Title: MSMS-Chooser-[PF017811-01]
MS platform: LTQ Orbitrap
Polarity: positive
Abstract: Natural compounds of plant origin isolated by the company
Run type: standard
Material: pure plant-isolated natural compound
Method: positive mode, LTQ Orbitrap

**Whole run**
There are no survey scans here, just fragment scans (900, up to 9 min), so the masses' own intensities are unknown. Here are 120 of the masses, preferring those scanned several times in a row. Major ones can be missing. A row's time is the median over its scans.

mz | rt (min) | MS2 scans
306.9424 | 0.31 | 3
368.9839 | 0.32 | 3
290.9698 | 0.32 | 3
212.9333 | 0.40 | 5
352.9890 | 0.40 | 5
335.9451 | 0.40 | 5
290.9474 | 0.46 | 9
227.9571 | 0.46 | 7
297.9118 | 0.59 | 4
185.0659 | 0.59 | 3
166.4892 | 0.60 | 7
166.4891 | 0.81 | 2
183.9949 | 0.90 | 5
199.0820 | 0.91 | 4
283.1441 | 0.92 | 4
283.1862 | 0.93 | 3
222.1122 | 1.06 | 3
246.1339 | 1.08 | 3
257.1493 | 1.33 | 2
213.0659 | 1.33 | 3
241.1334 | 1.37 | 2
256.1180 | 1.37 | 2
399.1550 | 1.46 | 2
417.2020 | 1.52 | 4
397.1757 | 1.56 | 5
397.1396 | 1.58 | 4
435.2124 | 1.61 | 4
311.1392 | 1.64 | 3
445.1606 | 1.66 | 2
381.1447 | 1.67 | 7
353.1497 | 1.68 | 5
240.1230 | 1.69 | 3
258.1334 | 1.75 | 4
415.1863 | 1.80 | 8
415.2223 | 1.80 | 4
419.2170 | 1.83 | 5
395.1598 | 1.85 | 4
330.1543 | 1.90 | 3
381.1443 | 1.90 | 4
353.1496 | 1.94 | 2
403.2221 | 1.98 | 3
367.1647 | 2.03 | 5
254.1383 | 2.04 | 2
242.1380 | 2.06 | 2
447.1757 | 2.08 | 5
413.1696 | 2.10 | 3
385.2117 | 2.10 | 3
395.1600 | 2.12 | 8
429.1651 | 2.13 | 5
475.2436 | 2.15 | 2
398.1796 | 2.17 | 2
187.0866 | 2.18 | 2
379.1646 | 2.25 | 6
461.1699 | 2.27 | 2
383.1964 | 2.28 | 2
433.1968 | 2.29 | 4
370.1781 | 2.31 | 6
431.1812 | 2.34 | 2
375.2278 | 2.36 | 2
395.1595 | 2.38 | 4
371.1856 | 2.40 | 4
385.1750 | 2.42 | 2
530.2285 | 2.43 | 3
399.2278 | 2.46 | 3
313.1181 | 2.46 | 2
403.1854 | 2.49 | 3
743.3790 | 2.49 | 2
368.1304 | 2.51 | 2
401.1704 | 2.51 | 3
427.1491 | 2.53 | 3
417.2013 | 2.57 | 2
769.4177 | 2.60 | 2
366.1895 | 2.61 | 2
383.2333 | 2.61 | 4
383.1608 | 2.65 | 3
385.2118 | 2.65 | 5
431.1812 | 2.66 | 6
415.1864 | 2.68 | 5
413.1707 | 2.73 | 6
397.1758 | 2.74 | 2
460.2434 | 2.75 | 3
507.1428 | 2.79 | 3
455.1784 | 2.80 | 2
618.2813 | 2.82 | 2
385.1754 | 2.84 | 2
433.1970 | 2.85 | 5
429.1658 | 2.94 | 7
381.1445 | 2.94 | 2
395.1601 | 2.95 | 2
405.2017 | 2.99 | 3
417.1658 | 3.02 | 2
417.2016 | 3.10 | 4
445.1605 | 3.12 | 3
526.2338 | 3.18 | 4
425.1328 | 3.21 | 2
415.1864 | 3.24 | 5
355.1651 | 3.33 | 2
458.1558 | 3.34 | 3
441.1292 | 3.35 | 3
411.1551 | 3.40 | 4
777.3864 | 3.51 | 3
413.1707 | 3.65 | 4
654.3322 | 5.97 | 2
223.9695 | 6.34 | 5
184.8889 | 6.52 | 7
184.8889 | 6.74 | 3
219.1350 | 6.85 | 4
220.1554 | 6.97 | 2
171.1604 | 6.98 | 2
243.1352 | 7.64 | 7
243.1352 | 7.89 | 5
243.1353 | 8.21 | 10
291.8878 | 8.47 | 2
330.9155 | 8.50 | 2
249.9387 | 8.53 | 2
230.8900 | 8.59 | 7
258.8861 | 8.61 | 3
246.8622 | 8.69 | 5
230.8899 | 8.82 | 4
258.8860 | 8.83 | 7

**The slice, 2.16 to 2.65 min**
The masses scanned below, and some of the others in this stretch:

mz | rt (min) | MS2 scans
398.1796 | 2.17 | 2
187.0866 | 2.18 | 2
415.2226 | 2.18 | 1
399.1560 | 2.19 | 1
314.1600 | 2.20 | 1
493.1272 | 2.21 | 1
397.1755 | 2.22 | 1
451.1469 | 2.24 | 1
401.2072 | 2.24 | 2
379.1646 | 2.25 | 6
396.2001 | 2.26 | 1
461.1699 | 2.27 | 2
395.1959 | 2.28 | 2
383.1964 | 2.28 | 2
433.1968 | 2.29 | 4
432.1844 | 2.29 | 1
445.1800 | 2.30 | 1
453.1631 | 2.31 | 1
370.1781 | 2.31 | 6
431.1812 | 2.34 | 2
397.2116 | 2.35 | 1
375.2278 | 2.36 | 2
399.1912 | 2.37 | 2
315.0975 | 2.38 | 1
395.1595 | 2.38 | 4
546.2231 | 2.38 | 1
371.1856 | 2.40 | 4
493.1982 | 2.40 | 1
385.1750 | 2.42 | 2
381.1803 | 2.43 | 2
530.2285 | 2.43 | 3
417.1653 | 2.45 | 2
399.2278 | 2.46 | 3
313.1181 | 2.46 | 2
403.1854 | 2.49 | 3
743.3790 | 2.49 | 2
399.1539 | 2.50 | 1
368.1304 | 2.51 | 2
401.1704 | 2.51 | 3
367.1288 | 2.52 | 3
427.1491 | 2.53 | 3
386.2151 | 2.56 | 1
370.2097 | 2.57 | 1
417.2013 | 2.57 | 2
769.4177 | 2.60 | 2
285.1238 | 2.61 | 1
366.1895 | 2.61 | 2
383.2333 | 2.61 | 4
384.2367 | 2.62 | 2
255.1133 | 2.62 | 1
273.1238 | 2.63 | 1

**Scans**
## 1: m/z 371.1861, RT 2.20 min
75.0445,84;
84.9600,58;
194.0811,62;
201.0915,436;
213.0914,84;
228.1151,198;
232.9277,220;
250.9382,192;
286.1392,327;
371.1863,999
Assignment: Best ion formula, uncertain: C22H27O5+.

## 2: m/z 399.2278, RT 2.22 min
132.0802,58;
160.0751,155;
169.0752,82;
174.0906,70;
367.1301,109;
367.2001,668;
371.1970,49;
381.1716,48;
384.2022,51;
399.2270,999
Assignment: C23H31N2O4+; most likely C23H30N2O4 as [M+H]+. No structure assigned. Estimated probability 0.79.
Ranked candidates for C23H30N2O4 [M+H]+:
  COCCC1CC2CN3CCc4c([nH]c5ccc(OC)cc45)C(C(=O)OC)(C2)C13 0.37
  CCC1CN2CCC3(C(=O)N(C)c4ccccc43)C2CC1C(=COC)C(=O)OC 0.07
  CCC1CN(C)CCc2c([nH]c3ccccc23)C(=O)CC1C(=COC)C(=O)OC 0.05
  other 0.51
Annotated peaks:
  m/z 132.0802 C9H10N+
  m/z 160.0751 C10H10NO+
  m/z 169.0752 C11H9N2+
  m/z 174.0906 C11H12NO+
  m/z 367.2001 C22H27N2O3+ loss of CH4O
  m/z 371.1970 C21H27N2O4+ loss of C2H4
  m/z 399.2270 C23H31N2O4+ precursor

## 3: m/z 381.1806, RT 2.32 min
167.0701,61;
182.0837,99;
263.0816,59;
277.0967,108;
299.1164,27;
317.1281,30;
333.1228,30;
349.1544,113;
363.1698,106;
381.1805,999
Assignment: C22H25N2O4+; most likely C22H24N2O4 as [M+H]+. No structure assigned. Estimated probability 0.90.
Annotated peaks:
  m/z 167.0701 C9H11O3+
  m/z 182.0837 C12H10N2+•
  m/z 263.0816 C16H11N2O2+
  m/z 277.0967 C17H13N2O2+
  m/z 299.1164 C20H15N2O+
  m/z 317.1281 C20H17N2O2+
  m/z 333.1228 C20H17N2O3+
  m/z 349.1544 C21H21N2O3+ loss of CH4O
  m/z 363.1698 C22H23N2O3+ loss of H2O
  m/z 381.1805 C22H25N2O4+ precursor

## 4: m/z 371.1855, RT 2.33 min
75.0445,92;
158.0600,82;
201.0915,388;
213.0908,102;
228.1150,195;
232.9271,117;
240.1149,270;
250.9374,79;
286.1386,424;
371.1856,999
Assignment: Best ion formula, uncertain: C22H27O5+. Estimated probability 0.72.
Annotated peaks:
  m/z 75.0445 C3H7O2+
  m/z 201.0915 C13H13O2+
  m/z 213.0908 C14H13O2+
  m/z 228.1150 C15H16O2+•
  m/z 240.1149 C16H16O2+•
  m/z 371.1856 C22H27O5+ precursor

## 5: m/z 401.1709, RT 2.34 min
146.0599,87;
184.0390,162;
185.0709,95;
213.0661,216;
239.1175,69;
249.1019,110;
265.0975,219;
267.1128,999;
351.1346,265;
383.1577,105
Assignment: C21H25N2O6+; most likely C21H24N2O6 as [M+H]+. No structure assigned. Estimated probability 0.70.
Annotated peaks:
  m/z 146.0599 C9H8NO+
  m/z 184.0390 C11H6NO2+
  m/z 185.0709 C11H9N2O+
  m/z 213.0661 C12H9N2O2+
  m/z 239.1175 C15H15N2O+
  m/z 249.1019 C16H13N2O+
  m/z 265.0975 C16H13N2O2+
  m/z 267.1128 C16H15N2O2+
  m/z 351.1346 C20H19N2O4+

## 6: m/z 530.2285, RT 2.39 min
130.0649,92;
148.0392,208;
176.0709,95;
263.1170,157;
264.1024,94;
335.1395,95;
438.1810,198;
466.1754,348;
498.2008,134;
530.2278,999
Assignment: C30H32N3O6+; most likely C30H31N3O6 as [M+H]+. No structure assigned. Estimated probability 0.86.
Annotated peaks:
  m/z 130.0649 C9H8N+
  m/z 148.0392 C8H6NO2+
  m/z 176.0709 C10H10NO2+
  m/z 263.1170 C17H15N2O+
  m/z 264.1024 C17H14NO2+
  m/z 335.1395 C20H19N2O3+
  m/z 438.1810 C27H24N3O3+ loss of C3H8O3
  m/z 466.1754 C28H24N3O4+
  m/z 498.2008 C29H28N3O5+ loss of CH4O
  m/z 530.2278 C30H32N3O6+ precursor

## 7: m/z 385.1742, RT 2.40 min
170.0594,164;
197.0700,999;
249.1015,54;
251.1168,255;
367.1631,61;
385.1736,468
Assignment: The ion is C21H25N2O5+. Estimated probability 0.96.
Annotated peaks:
  m/z 170.0594 C11H8NO+
  m/z 197.0700 C12H9N2O+
  m/z 249.1015 C16H13N2O+
  m/z 251.1168 C16H15N2O+
  m/z 385.1736 C21H25N2O5+ precursor

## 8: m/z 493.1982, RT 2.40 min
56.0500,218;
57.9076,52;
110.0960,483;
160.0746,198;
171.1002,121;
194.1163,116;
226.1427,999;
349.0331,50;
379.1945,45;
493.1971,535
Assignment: Small ions: 110.0960 C7H12N+, 56.0500 C3H6N+. No confident formula. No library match.

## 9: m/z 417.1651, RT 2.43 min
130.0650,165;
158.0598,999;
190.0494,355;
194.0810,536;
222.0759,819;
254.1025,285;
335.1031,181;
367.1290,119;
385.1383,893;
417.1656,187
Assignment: C21H25N2O7+; most likely C21H24N2O7 as [M+H]+. No structure assigned. Estimated probability 0.94. Likely class: Indoles and derivatives.
Ranked candidates for C21H24N2O7 [M+H]+:
  COC(=O)C1=COC(CO)C2CN(CCC3(O)C(=O)Nc4ccccc43)C(=O)CC12 (in silico) 0.10
  COC(=O)C1=COC(C)C2CN(CCC3(O)C(=O)Nc4ccccc43)C(=O)C(O)C12 (in silico) 0.03
  other 0.87
Annotated peaks:
  m/z 130.0650 C9H8N+
  m/z 158.0598 C10H8NO+
  m/z 190.0494 C10H8NO3+
  m/z 194.0810 C10H12NO3+
  m/z 222.0759 C11H12NO4+
  m/z 254.1025 C12H16NO5+
  m/z 335.1031 C19H15N2O4+
  m/z 367.1290 C20H19N2O5+
  m/z 385.1383 C20H21N2O6+ loss of CH4O
  m/z 417.1656 C21H25N2O7+ precursor

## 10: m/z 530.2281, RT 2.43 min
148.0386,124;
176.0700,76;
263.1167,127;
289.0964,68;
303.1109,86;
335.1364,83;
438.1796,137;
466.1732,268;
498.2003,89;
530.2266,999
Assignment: C30H32N3O6+; most likely C30H31N3O6 as [M+H]+. No structure assigned. Estimated probability 0.87.
Annotated peaks:
  m/z 148.0386 C8H6NO2+
  m/z 176.0700 C10H10NO2+
  m/z 263.1167 C17H15N2O+
  m/z 289.0964 C18H13N2O2+
  m/z 303.1109 C16H17NO5+•
  m/z 335.1364 C17H21NO6+•
  m/z 438.1796 C27H24N3O3+ loss of C3H8O3
  m/z 498.2003 C29H28N3O5+ loss of CH4O
  m/z 530.2266 C30H32N3O6+ precursor

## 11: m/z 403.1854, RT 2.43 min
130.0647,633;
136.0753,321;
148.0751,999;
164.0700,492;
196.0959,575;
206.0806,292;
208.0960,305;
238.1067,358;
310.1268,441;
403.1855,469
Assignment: Small ions: 130.0647 C9H8N+. Often a marker: 130.0647 (indole methylene); isomers are possible. Formula candidates: C21H27N2O6+ 0.16. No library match.

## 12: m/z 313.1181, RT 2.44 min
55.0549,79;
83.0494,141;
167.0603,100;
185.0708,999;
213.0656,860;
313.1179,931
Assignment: Best ion formula, uncertain: C17H17N2O4+. Estimated probability 0.69.
Annotated peaks:
  m/z 55.0549 C4H7+
  m/z 83.0494 C5H7O+
  m/z 167.0603 C11H7N2+
  m/z 185.0708 C11H9N2O+
  m/z 213.0656 C12H9N2O2+
  m/z 313.1179 C17H17N2O4+ precursor

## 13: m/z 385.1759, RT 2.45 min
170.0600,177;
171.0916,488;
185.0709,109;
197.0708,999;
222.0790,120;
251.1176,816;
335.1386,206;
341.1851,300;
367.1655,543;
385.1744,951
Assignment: The ion is C21H25N2O5+. Estimated probability 0.95.
Annotated peaks:
  m/z 170.0600 C11H8NO+
  m/z 171.0916 C11H11N2+
  m/z 185.0709 C11H9N2O+
  m/z 197.0708 C12H9N2O+
  m/z 222.0790 C14H10N2O+•
  m/z 251.1176 C16H15N2O+
  m/z 335.1386 C20H19N2O3+
  m/z 341.1851 C20H25N2O3+ loss of CO2
  m/z 367.1655 C21H23N2O4+ loss of H2O
  m/z 385.1744 C21H25N2O5+ precursor

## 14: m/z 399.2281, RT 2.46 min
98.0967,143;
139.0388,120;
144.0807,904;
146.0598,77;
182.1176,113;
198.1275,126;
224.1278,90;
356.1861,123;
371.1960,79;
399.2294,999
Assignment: Tentatively CCC1CN(C)CCc2c([nH]c3ccccc23)C(=O)CC1C(=COC)C(=O)OC or a related isomer (C23H30N2O4, [M+H]+). Estimated probability 0.51.
Ranked candidates for C23H30N2O4 [M+H]+:
  CCC1CN(C)CCc2c([nH]c3ccccc23)C(=O)CC1C(=COC)C(=O)OC 0.16
  other 0.84
Annotated peaks:
  m/z 98.0967 C6H12N+
  m/z 139.0388 C7H7O3+
  m/z 144.0807 C10H10N+
  m/z 146.0598 C9H8NO+
  m/z 182.1176 C10H16NO2+
  m/z 198.1275 C14H16N+
  m/z 224.1278 C12H18NO3+
  m/z 356.1861 C21H26NO4+ loss of C2H5N
  m/z 371.1960 C21H27N2O4+ loss of C2H4
  m/z 399.2294 C23H31N2O4+ precursor

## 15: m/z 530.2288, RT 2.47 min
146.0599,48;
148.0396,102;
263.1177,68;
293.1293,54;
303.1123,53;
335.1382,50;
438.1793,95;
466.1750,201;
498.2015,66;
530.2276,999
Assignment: C30H32N3O6+; most likely C30H31N3O6 as [M+H]+. No structure assigned. Estimated probability 0.87.
Annotated peaks:
  m/z 146.0599 C9H8NO+
  m/z 148.0396 C8H6NO2+
  m/z 263.1177 C17H15N2O+
  m/z 293.1293 C18H17N2O2+
  m/z 303.1123 C19H15N2O2+
  m/z 335.1382 C20H19N2O3+
  m/z 438.1793 C27H24N3O3+ loss of C3H8O3
  m/z 466.1750 C28H24N3O4+
  m/z 498.2015 C29H28N3O5+ loss of CH4O
  m/z 530.2276 C30H32N3O6+ precursor

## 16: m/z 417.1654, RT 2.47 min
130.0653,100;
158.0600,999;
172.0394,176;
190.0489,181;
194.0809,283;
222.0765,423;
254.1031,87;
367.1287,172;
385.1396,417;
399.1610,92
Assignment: C21H25N2O7+; most likely C21H24N2O7 as [M+H]+. No structure assigned. Estimated probability 0.95. Likely class: Indoles and derivatives.
Ranked candidates for C21H24N2O7 [M+H]+:
  COC(=O)C1=COC(CO)C2CN(CCC3(O)C(=O)Nc4ccccc43)C(=O)CC12 (in silico) 0.10
  COC(=O)C1=COC(C)C2CN(CCC3(O)C(=O)Nc4ccccc43)C(=O)C(O)C12 (in silico) 0.03
  other 0.87
Annotated peaks:
  m/z 130.0653 C9H8N+
  m/z 158.0600 C10H8NO+
  m/z 172.0394 C10H6NO2+
  m/z 190.0489 C10H8NO3+
  m/z 194.0809 C10H12NO3+
  m/z 222.0765 C11H12NO4+
  m/z 254.1031 C12H16NO5+
  m/z 367.1287 C20H19N2O5+
  m/z 385.1396 C20H21N2O6+ loss of CH4O

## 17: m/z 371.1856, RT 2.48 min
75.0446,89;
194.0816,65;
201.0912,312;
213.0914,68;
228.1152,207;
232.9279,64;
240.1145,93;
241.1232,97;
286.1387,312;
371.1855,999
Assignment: Best ion formula, uncertain: C22H27O5+. Estimated probability 0.72.
Annotated peaks:
  m/z 75.0446 C3H7O2+
  m/z 201.0912 C13H13O2+
  m/z 213.0914 C14H13O2+
  m/z 228.1152 C15H16O2+•
  m/z 240.1145 C16H16O2+•
  m/z 241.1232 C16H17O2+
  m/z 371.1855 C22H27O5+ precursor

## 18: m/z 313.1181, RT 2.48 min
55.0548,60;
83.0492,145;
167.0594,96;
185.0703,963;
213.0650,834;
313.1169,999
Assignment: Best ion formula, uncertain: C17H17N2O4+. Estimated probability 0.69.
Annotated peaks:
  m/z 55.0548 C4H7+
  m/z 83.0492 C5H7O+
  m/z 167.0594 C11H7N2+
  m/z 185.0703 C11H9N2O+
  m/z 213.0650 C12H9N2O2+
  m/z 313.1169 C17H17N2O4+ precursor

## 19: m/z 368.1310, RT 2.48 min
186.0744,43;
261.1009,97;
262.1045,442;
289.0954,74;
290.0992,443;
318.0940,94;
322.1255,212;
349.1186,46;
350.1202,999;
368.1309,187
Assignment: Formula only (level 4): C15H23NO8, [M+Na]+.
Annotated peaks:
  m/z 186.0744 C6H13NNaO4+
  m/z 262.1045 C12H17NNaO4+
  m/z 290.0992 C13H17NNaO5+ loss of C2H6O3
  m/z 322.1255 C14H21NNaO6+ loss of CH2O2
  m/z 350.1202 C15H21NNaO7+ loss of H2O
  m/z 368.1309 C15H23NNaO8+ precursor

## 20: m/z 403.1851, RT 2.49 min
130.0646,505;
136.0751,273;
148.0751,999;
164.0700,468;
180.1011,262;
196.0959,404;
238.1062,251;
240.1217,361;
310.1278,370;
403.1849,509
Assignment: Small ions: 130.0646 C9H8N+. Often a marker: 130.0646 (indole methylene); isomers are possible. No confident formula. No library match.

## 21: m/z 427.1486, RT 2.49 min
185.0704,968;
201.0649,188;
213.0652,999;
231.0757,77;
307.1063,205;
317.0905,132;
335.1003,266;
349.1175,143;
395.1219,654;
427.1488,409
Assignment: Best ion formula, uncertain: C22H23N2O7+. A better scan would help confirm this. Estimated probability 0.79.
Annotated peaks:
  m/z 185.0704 C11H9N2O+
  m/z 201.0649 C11H9N2O2+
  m/z 213.0652 C12H9N2O2+
  m/z 231.0757 C12H11N2O3+
  m/z 307.1063 C18H15N2O3+
  m/z 317.0905 C19H13N2O3+
  m/z 335.1003 C16H17NO7+•
  m/z 349.1175 C20H17N2O4+ loss of C2H6O3
  m/z 395.1219 C21H19N2O6+ loss of CH4O
  m/z 427.1488 C22H23N2O7+ precursor

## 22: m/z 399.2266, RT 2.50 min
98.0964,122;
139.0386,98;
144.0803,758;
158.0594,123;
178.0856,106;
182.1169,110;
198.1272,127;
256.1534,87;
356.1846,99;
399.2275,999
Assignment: Tentatively CCC1CN(C)CCc2c([nH]c3ccccc23)C(=O)CC1C(=COC)C(=O)OC or a related isomer (C23H30N2O4, [M+H]+). Estimated probability 0.51.
Ranked candidates for C23H30N2O4 [M+H]+:
  CCC1CN(C)CCc2c([nH]c3ccccc23)C(=O)CC1C(=COC)C(=O)OC 0.16
  other 0.84
Annotated peaks:
  m/z 98.0964 C6H12N+
  m/z 139.0386 C7H7O3+
  m/z 144.0803 C10H10N+
  m/z 158.0594 C10H8NO+
  m/z 178.0856 C10H12NO2+
  m/z 182.1169 C10H16NO2+
  m/z 198.1272 C14H16N+
  m/z 256.1534 C13H22NO4+
  m/z 356.1846 C21H26NO4+ loss of C2H5N
  m/z 399.2275 C23H31N2O4+ precursor

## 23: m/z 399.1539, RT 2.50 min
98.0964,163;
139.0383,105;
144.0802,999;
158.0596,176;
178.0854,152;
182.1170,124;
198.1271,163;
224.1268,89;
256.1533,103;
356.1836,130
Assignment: Best ion formula, uncertain: C21H23N2O6+. Another ion of the same compound would help confirm this. Estimated probability 0.61.
Annotated peaks:
  m/z 98.0964 C6H12N+
  m/z 139.0383 C7H7O3+
  m/z 144.0802 C10H10N+
  m/z 158.0596 C10H8NO+
  m/z 178.0854 C10H12NO2+
  m/z 182.1170 C10H16NO2+
  m/z 198.1271 C14H16N+
  m/z 224.1268 C12H18NO3+

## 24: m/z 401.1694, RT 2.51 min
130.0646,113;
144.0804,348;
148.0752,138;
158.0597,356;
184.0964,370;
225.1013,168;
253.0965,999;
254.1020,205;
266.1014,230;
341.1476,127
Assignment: C21H25N2O6+; most likely C21H24N2O6 as [M+H]+. No structure assigned. A better scan would help confirm this. Estimated probability 0.71.
Ranked candidates for C21H24N2O6 [M+H]+:
  CCC(=O)Nc1ccc(C(=O)COC(=O)CN2C(=O)C3CCCCC3C2=O)cc1 0.13
  COC(=O)C1=COC(C)C2CN(CCC3(O)C(=O)Nc4ccccc43)C(=O)CC12 0.04
  other 0.83
Annotated peaks:
  m/z 130.0646 C9H8N+
  m/z 144.0804 C10H10N+
  m/z 148.0752 C9H10NO+
  m/z 158.0597 C10H8NO+
  m/z 184.0964 C9H14NO3+
  m/z 225.1013 C14H13N2O+
  m/z 253.0965 C15H13N2O2+
  m/z 266.1014 C13H16NO5+

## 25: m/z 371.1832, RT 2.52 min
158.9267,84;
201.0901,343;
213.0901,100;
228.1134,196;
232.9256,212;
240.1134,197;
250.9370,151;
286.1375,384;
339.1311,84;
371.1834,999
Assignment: Best ion formula, uncertain: C22H27O5+.

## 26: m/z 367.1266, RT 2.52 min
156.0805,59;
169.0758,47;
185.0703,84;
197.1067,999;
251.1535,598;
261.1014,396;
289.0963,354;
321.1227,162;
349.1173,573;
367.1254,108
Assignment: Best ion formula, uncertain: C20H19N2O5+. May be an in-source fragment. Estimated probability 0.85.
Annotated peaks:
  m/z 156.0805 C11H10N+
  m/z 169.0758 C11H9N2+
  m/z 185.0703 C11H9N2O+
  m/z 197.1067 C13H13N2+
  m/z 251.1535 C17H19N2+
  m/z 261.1014 C17H13N2O+
  m/z 289.0963 C18H13N2O2+ loss of C2H6O3
  m/z 321.1227 C19H17N2O3+ loss of CH2O2
  m/z 349.1173 C20H17N2O4+ loss of H2O
  m/z 367.1254 C20H19N2O5+ precursor

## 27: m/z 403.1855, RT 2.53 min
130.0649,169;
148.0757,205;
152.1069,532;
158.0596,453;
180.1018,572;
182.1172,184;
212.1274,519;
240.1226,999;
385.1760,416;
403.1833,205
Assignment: Best ion formula, uncertain: C21H27N2O6+. Estimated probability 0.61.
Annotated peaks:
  m/z 130.0649 C9H8N+
  m/z 148.0757 C9H10NO+
  m/z 152.1069 C9H14NO+
  m/z 158.0596 C10H8NO+
  m/z 180.1018 C10H14NO2+
  m/z 182.1172 C10H16NO2+
  m/z 212.1274 C11H18NO3+
  m/z 240.1226 C12H18NO4+
  m/z 385.1760 C21H25N2O5+ loss of H2O
  m/z 403.1833 C21H27N2O6+ precursor

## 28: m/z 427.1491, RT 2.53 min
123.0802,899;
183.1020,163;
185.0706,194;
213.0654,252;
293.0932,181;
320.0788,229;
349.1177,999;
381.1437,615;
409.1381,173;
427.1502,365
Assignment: C22H23N2O7+; most likely C22H22N2O7 as [M+H]+. No structure assigned. Estimated probability 0.83.
Annotated peaks:
  m/z 123.0802 C8H11O+
  m/z 183.1020 C10H15O3+
  m/z 185.0706 C11H9N2O+
  m/z 213.0654 C12H9N2O2+
  m/z 293.0932 C17H13N2O3+
  m/z 320.0788 C18H12N2O4+•
  m/z 349.1177 C20H17N2O4+ loss of C2H6O3
  m/z 381.1437 C21H21N2O5+ loss of CH2O2
  m/z 409.1381 C22H21N2O6+ loss of H2O
  m/z 427.1502 C22H23N2O7+ precursor

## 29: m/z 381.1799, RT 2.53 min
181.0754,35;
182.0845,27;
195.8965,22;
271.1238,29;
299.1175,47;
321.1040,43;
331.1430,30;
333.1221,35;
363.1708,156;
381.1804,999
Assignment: Formula candidates: C22H25N2O4+ 0.72. Top candidate: [M+H]+ of C22H24N2O4. Under C22H25N2O4+: fragment formulas: 363.1708 C22H23N2O3+, 333.1221 C20H17N2O3+, 331.1430 C21H19N2O2+, 299.1175 C20H15N2O+, 271.1238 C19H15N2+, 181.0754 C12H9N2+. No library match.

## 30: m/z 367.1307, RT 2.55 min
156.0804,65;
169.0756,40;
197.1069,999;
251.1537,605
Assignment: Best ion formula, uncertain: C20H19N2O5+. May be an in-source fragment. Estimated probability 0.79.
Annotated peaks:
  m/z 156.0804 C11H10N+
  m/z 169.0756 C11H9N2+
  m/z 197.1069 C13H13N2+
  m/z 251.1537 C17H19N2+

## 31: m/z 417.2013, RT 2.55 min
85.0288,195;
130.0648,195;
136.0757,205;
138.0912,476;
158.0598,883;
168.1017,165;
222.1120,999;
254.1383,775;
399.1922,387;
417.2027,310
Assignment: C22H29N2O6+; most likely C22H28N2O6 as [M+H]+. No structure assigned. Estimated probability 0.91. Likely class: Indoles and derivatives.
Ranked candidates for C22H28N2O6 [M+H]+:
  CCC1CN(CCC2(O)C(=O)Nc3ccccc32)C(=O)CC1C(=COC)C(=O)OC 0.34
  other 0.66
Annotated peaks:
  m/z 85.0288 C4H5O2+
  m/z 130.0648 C9H8N+
  m/z 136.0757 C8H10NO+
  m/z 138.0912 C8H12NO+
  m/z 158.0598 C10H8NO+
  m/z 168.1017 C9H14NO2+
  m/z 222.1120 C12H16NO3+
  m/z 254.1383 C13H20NO4+
  m/z 399.1922 C22H27N2O5+ loss of H2O
  m/z 417.2027 C22H29N2O6+ precursor

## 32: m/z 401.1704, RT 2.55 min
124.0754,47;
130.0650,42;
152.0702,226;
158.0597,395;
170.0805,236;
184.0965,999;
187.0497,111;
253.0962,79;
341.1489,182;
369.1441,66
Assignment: C21H25N2O6+; most likely C21H24N2O6 as [M+H]+. No structure assigned. Estimated probability 0.76.
Ranked candidates for C21H24N2O6 [M+H]+:
  CCC(=O)Nc1ccc(C(=O)COC(=O)CN2C(=O)C3CCCCC3C2=O)cc1 0.20
  COC(=O)C1=COC(C)C2CN(CCC3(O)C(=O)Nc4ccccc43)C(=O)CC12 0.06
  other 0.74
Annotated peaks:
  m/z 124.0754 C7H10NO+
  m/z 130.0650 C9H8N+
  m/z 152.0702 C8H10NO2+
  m/z 158.0597 C10H8NO+
  m/z 170.0805 C8H12NO3+
  m/z 184.0965 C9H14NO3+
  m/z 187.0497 C10H7N2O2+
  m/z 253.0962 C15H13N2O2+
  m/z 341.1489 C19H21N2O4+ loss of C2H4O2
  m/z 369.1441 C20H21N2O5+ loss of CH4O

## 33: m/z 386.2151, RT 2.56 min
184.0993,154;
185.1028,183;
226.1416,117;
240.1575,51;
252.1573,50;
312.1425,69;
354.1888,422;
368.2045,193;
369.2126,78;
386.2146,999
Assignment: The ion is C22H29N2O4+. What was isolated is the M+1 isotope of that ion.

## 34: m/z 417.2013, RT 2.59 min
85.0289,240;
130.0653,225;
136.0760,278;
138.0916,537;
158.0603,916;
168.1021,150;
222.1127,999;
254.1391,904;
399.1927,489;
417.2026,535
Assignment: C22H29N2O6+; most likely C22H28N2O6 as [M+H]+. No structure assigned. Estimated probability 0.92. Likely class: Indoles and derivatives.
Ranked candidates for C22H28N2O6 [M+H]+:
  CCC1CN(CCC2(O)C(=O)Nc3ccccc32)C(=O)CC1C(=COC)C(=O)OC 0.34
  other 0.66
Annotated peaks:
  m/z 85.0289 C4H5O2+
  m/z 130.0653 C9H8N+
  m/z 136.0760 C8H10NO+
  m/z 138.0916 C8H12NO+
  m/z 158.0603 C10H8NO+
  m/z 168.1021 C9H14NO2+
  m/z 222.1127 C12H16NO3+
  m/z 254.1391 C13H20NO4+
  m/z 399.1927 C22H27N2O5+ loss of H2O
  m/z 417.2026 C22H29N2O6+ precursor

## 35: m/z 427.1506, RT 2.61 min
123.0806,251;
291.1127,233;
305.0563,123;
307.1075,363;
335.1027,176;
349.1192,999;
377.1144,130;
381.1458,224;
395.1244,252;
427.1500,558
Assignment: Best ion formula, uncertain: C22H23N2O7+. Estimated probability 0.84.
Annotated peaks:
  m/z 123.0806 C8H11O+
  m/z 291.1127 C18H15N2O2+
  m/z 307.1075 C18H15N2O3+
  m/z 335.1027 C19H15N2O4+ loss of C3H8O3
  m/z 349.1192 C20H17N2O4+ loss of C2H6O3
  m/z 377.1144 C21H17N2O5+
  m/z 381.1458 C21H21N2O5+ loss of CH2O2
  m/z 395.1244 C21H19N2O6+ loss of CH4O
  m/z 427.1500 C22H23N2O7+ precursor

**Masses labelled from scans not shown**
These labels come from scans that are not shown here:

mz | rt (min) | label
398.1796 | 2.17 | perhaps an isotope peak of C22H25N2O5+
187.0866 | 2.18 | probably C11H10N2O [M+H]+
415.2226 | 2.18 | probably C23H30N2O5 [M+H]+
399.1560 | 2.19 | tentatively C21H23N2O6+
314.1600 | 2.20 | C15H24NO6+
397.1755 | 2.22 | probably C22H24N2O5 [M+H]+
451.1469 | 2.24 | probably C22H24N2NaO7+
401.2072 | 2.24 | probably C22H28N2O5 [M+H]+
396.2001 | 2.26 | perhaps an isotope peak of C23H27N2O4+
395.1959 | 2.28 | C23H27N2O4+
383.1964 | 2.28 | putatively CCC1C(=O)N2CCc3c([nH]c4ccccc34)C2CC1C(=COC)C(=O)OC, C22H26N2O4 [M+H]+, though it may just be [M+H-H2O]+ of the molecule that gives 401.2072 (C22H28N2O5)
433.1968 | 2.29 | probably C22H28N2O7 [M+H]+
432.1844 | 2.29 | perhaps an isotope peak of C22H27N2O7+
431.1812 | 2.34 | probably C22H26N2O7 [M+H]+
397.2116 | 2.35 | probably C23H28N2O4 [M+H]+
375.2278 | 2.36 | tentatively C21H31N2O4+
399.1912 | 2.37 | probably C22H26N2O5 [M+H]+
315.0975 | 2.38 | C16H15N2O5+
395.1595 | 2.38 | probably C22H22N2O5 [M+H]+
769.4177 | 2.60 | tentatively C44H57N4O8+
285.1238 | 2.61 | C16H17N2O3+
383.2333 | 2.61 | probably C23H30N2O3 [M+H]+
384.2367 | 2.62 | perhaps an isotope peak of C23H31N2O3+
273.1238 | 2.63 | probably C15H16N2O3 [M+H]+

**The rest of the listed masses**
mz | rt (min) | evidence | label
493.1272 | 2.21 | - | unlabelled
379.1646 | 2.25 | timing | probably [M+H-H2O]+ of the molecule that gives 397.1755 (C22H24N2O5)
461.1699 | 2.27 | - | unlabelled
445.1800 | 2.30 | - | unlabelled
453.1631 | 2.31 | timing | probably [M+Na]+ of the molecule that gives 431.1812 (C22H26N2O7)
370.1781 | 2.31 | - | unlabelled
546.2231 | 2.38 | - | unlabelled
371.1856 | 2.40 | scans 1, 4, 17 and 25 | tentatively C22H27O5+
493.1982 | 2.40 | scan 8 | unlabelled
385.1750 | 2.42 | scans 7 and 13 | C21H25N2O5+
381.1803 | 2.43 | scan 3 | probably C22H24N2O4 [M+H]+
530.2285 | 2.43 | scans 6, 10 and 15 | probably C30H31N3O6 [M+H]+
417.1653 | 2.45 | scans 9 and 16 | probably C21H24N2O7 [M+H]+
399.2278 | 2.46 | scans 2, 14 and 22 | tentatively CCC1CN(C)CCc2c([nH]c3ccccc23)C(=O)CC1C(=COC)C(=O)OC or an isomer, C23H30N2O4 [M+H]+
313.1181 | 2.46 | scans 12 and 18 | tentatively C17H17N2O4+
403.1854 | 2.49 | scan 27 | tentatively C21H27N2O6+
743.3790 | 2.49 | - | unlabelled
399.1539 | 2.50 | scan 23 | tentatively C21H23N2O6+
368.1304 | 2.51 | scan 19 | probably C15H23NO8 [M+Na]+
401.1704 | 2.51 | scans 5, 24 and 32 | probably C21H24N2O6 [M+H]+
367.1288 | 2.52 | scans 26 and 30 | tentatively C20H19N2O5+
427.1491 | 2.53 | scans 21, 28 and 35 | probably C22H22N2O7 [M+H]+
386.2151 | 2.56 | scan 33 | perhaps an isotope peak of C22H29N2O4+
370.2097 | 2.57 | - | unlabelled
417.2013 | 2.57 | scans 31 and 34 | probably C22H28N2O6 [M+H]+
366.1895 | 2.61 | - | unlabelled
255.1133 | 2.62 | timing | probably [M+H-H2O]+ of the molecule that gives 273.1238 (C15H16N2O3)

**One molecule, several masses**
- At 2.22 min, 2 masses probably come from one molecule, C22H24N2O5: 397.1755 [M+H]+ and 379.1646 [M+H-H2O]+.
- At 2.34 min, 2 masses probably come from one molecule, C22H26N2O7: 431.1812 [M+H]+ and 453.1631 [M+Na]+.
- At 2.63 min, 2 masses probably come from one molecule, C15H16N2O3: 273.1238 [M+H]+ and 255.1133 [M+H-H2O]+.